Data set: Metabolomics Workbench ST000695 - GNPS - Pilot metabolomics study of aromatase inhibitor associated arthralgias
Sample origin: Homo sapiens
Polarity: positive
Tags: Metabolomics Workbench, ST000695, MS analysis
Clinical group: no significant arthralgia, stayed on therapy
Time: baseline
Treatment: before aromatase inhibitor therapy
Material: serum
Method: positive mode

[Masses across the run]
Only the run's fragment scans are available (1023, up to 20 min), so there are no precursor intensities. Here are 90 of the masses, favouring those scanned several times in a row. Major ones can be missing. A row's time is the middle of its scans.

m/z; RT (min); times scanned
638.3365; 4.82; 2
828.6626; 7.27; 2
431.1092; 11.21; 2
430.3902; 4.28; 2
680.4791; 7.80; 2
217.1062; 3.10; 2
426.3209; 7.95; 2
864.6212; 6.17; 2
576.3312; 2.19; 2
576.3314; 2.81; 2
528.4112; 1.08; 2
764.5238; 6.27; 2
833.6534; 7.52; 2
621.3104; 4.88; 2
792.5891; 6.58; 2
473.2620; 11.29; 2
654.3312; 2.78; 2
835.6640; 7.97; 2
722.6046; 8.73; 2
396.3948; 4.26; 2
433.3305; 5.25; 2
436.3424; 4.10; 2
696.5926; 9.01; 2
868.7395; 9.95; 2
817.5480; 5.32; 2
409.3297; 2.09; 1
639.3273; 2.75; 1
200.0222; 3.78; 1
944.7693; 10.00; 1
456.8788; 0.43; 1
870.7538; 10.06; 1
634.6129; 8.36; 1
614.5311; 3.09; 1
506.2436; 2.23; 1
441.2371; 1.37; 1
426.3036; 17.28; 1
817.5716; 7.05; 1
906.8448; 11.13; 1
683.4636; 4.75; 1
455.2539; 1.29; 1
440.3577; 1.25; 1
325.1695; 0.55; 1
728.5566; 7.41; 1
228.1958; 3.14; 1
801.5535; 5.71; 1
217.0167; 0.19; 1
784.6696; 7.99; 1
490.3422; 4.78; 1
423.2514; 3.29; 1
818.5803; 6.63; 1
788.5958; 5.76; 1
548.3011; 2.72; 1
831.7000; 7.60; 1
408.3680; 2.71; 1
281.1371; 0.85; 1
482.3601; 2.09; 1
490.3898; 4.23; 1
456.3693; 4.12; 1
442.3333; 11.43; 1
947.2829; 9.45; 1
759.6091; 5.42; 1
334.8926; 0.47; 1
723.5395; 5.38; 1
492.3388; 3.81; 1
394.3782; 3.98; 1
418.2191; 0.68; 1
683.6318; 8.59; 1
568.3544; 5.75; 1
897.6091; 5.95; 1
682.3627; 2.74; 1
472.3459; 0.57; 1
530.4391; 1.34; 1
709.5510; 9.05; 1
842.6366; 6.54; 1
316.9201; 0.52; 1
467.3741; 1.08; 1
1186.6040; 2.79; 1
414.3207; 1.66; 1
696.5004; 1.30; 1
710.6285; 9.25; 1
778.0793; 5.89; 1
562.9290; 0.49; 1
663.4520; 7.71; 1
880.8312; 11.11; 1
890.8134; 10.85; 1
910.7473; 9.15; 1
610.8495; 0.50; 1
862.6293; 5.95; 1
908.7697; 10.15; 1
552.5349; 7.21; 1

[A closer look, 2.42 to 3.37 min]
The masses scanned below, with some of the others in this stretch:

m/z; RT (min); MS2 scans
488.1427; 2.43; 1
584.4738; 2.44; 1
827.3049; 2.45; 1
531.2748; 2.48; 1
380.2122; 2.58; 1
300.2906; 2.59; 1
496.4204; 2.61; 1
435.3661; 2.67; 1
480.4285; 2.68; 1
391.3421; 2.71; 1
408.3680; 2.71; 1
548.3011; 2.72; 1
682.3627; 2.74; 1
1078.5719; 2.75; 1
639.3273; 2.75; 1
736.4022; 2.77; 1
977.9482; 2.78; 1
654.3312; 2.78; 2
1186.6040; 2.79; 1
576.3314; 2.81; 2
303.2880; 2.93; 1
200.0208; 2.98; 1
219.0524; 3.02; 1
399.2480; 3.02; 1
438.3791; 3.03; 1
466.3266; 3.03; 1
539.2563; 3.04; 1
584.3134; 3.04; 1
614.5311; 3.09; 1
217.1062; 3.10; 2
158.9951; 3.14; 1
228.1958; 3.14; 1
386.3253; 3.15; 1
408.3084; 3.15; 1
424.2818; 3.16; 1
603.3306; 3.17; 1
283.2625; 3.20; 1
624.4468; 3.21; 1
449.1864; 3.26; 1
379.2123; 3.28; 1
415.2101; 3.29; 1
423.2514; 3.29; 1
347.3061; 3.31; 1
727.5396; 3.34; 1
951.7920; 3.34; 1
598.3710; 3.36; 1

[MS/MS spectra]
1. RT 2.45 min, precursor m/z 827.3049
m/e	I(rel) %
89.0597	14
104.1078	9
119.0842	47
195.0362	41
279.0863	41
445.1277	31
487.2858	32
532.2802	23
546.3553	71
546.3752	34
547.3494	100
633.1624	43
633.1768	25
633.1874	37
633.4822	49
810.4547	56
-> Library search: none. No confident formula. By mass alone: 104.1078 C5H14NO+, 89.0597 C4H9O2+.

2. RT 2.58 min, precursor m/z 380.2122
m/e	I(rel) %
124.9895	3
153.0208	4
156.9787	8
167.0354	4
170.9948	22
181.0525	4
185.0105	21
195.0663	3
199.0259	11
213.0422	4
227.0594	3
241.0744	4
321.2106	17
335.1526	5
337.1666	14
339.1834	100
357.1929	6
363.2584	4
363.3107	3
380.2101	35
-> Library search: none. Ranked ion formulas (unconfirmed): C17H34NO6S+, score 0.11.

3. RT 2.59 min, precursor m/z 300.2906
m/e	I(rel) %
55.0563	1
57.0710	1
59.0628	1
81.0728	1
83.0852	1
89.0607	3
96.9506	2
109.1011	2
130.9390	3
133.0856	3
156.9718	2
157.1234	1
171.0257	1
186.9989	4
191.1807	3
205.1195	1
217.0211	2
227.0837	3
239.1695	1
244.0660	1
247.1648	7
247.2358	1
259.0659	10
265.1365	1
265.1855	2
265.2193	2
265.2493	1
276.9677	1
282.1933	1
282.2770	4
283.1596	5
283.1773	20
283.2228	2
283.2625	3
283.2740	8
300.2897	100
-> Best ion formula, uncertain: C18H38NO2+.

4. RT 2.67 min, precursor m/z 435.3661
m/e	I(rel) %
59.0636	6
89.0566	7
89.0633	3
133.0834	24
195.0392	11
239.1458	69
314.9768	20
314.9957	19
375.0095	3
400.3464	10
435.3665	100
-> Best ion formula, uncertain: C24H51O6+. This ion alone may not settle the call.

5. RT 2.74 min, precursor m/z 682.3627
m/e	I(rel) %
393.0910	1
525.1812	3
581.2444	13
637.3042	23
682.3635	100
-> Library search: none. Ranked ion formulas (unconfirmed): C35H56NO10S+, score 0.15. Precursor loses C2H7N to 637.3042.

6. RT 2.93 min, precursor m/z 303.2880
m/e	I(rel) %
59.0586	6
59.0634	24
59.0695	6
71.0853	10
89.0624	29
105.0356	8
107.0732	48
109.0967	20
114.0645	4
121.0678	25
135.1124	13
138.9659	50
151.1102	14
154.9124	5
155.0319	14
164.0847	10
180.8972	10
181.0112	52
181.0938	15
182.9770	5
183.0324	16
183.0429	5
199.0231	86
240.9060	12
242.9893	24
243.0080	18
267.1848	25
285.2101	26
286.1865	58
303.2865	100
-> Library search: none. No confident formula. By mass alone: 71.0853 C5H11+.

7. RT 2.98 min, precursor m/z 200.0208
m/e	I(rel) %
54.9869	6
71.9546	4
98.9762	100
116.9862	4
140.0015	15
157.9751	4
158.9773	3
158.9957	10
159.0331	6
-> Probably not a sample metabolite as such: calcium adduct ion, CaC6H10NO4+.

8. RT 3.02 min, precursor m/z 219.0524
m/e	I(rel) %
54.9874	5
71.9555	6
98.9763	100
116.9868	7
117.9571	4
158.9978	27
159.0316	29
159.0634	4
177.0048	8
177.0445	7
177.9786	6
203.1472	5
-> Reads as metal adduct ion.

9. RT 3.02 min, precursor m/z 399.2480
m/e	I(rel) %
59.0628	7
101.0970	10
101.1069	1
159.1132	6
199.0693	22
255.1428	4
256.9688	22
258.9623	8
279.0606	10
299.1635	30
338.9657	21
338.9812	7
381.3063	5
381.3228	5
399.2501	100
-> [M+H]+ of C18H39O7P: Tri(butoxyethyl)phosphate, CCCCOCCOP(=O)(OCCOCCCC)OCCOCCCC, or an isomer much like it.

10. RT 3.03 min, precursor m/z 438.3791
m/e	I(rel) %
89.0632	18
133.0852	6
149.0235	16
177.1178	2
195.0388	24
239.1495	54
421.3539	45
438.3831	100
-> Ion C23H52NO6+, likely [M+NH4]+ of C23H48O6; structure open. Likely class: Organooxygen compounds.
Peak formulas, by exact mass:
  438.3831 precursor
  421.3539 C23H49O6+ (loss of NH3)
  239.1495 C10H23O6+
Possible structures for C23H48O6 [M+NH4]+ (probability):
  2-[2-[2-[2-(2-tridecoxyethoxy)ethoxy]ethoxy]ethoxy]ethanol, CCCCCCCCCCCCCOCCOCCOCCOCCOCCO, p=0.11
  CCCCCCCCCCCC(C)OCCOCCOCCOCCOCCO (in silico), p=0.06
  something else, p=0.83

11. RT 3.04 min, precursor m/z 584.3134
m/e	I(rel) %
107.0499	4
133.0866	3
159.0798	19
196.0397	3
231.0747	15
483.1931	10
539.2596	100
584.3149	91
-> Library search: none. Ranked ion formulas (unconfirmed): C33H47NO6P+, score 0.09. Precursor loses C2H7N to 539.2596.

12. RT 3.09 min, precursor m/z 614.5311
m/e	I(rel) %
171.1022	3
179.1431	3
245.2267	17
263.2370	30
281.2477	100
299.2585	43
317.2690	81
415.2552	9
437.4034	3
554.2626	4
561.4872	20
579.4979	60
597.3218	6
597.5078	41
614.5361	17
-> Ion C36H72NO6+, likely [M+NH4]+ of C36H68O6; structure open.
Peak formulas, by exact mass:
  614.5361 precursor
  597.5078 C36H69O6+ (loss of NH3)
  579.4979 C36H67O5+ (loss of H2O + NH3)
  561.4872 C36H65O4+ (loss of 2 H2O + NH3)
  317.2690 C18H37O4+
  299.2585 C18H35O3+
  281.2477 C18H33O2+
  263.2370 C18H31O+
  245.2267 C18H29+

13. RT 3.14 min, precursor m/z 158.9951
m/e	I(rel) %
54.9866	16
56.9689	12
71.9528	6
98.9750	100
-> Reads as inorganic or metal-containing ion.

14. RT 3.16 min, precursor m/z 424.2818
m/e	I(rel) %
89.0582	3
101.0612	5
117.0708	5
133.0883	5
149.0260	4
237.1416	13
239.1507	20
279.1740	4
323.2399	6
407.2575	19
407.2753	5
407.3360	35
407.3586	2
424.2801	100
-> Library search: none. No confident formula. Precursor loses NH3 to 407.2575. By mass alone: 117.0708 C9H9+.

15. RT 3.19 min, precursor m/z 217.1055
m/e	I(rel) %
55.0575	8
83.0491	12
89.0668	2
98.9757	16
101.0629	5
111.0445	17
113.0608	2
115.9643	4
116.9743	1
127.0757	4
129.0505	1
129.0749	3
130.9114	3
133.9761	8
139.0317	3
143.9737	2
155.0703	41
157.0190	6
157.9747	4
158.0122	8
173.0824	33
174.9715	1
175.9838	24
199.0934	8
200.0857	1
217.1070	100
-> Likely Lactone G (AA-DEG), O=C1CCCCC(=O)OCCOCCO1 or a close isomer (C10H16O5, [M+H]+).
Peak formulas, by exact mass:
  217.1070 precursor
  173.0824 C8H13O4+ (loss of C2H4O)
  155.0703 C8H11O3+ (loss of C2H6O2)
  127.0757 C7H11O2+ (loss of C3H6O3)
  113.0608 C6H9O2+
  111.0445 C6H7O2+
  83.0491 C5H7O+
Possible structures (probability):
  Lactone G (AA-DEG), O=C1CCCCC(=O)OCCOCCO1 as [M+H]+, p=0.34
  bis(2-hydroxyethyl) hexanedioate, O=C(CCCCC(=O)OCCO)OCCO as [M+H-H2O]+, p=0.07
  something else, p=0.59

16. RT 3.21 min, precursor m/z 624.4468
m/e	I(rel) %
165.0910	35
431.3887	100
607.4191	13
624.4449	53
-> Ion C35H62NO8+, likely [M+NH4]+ of C35H58O8; structure open. Likely class: Prenol lipids.
Peak formulas, by exact mass:
  624.4449 precursor
  607.4191 C35H59O8+ (loss of NH3)
  431.3887 C29H51O2+
  165.0910 C10H13O2+
Possible structures for C35H58O8 [M+NH4]+ (probability):
  Cc1c(C)c2c(c(C)c1OC1OC(C(=O)O)C(O)C(O)C1O)CCC(C)(CCCC(C)CCCC(C)CCCC(C)C)O2 (in silico), p=0.23
  something else, p=0.77

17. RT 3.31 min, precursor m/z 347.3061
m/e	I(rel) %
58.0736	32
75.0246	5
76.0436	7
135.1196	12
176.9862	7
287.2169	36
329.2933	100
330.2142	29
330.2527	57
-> Best ion formula, uncertain: C20H41O4+. The selected precursor is its M+2 isotope peak.

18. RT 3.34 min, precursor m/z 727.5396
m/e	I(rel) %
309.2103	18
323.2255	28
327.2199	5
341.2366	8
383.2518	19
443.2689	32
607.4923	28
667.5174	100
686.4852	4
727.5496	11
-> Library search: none. Ranked ion formulas (unconfirmed): C40H76N2O7P+, score 0.19. Precursor loses C2H4O2 to 667.5174.

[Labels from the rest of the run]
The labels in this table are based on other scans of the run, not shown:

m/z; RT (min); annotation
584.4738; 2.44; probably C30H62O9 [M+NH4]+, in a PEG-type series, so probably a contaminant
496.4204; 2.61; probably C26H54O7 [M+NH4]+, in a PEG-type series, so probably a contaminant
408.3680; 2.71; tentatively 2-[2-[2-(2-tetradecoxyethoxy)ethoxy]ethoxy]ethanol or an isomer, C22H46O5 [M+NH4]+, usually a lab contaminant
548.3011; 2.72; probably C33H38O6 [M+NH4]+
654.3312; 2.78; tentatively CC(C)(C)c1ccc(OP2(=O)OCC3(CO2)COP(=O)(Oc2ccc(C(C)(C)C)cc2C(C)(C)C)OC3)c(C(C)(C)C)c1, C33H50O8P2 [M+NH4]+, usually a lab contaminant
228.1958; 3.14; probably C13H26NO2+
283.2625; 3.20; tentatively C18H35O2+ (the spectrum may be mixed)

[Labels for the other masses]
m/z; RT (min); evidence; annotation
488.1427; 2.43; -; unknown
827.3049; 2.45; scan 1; unknown
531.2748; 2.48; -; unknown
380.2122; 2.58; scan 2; unknown
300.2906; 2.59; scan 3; tentatively C18H38NO2+
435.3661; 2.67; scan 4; tentatively C24H51O6+
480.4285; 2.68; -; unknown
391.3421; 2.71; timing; probably [M+H]+ of the molecule that gives 408.3680 (C22H46O5), usually a lab contaminant
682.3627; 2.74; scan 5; unknown
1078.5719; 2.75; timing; probably [2M+NH4]+ of the molecule that gives 548.3011 (C33H38O6)
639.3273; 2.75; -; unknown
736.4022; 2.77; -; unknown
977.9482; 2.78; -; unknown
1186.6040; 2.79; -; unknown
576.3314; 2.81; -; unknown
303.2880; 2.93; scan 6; unknown
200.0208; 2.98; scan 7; probably a calcium adduct ion
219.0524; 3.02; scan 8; probably a metal adduct ion
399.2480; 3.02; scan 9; likely Tri(butoxyethyl)phosphate or an isomer, C18H39O7P [M+H]+, usually a lab contaminant
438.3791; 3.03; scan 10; probably C23H48O6 [M+NH4]+
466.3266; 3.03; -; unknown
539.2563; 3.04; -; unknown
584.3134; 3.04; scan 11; unknown
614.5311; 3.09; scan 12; probably C36H68O6 [M+NH4]+
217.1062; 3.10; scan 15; likely Lactone G (AA-DEG) or an isomer, C10H16O5 [M+H]+, usually a lab contaminant
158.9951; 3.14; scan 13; probably an inorganic or metal-containing ion
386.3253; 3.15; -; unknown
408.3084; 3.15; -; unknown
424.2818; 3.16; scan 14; unknown
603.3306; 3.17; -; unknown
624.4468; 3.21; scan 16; probably C35H58O8 [M+NH4]+
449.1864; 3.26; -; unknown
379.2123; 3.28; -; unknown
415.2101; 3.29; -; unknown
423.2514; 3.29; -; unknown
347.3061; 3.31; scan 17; perhaps an isotope peak of C20H41O4+
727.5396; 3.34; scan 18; unknown
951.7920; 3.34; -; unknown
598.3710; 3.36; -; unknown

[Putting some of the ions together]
- At 2.71 min, 2 masses probably come from one molecule, tentatively 2-[2-[2-(2-tetradecoxyethoxy)ethoxy]ethoxy]ethanol or an isomer (C22H46O5), usually a lab contaminant: 408.3680 [M+NH4]+ and 391.3421 [M+H]+.
- At 2.72 min, 2 masses probably come from one molecule, C33H38O6: 548.3011 [M+NH4]+ and 1078.5719 [2M+NH4]+.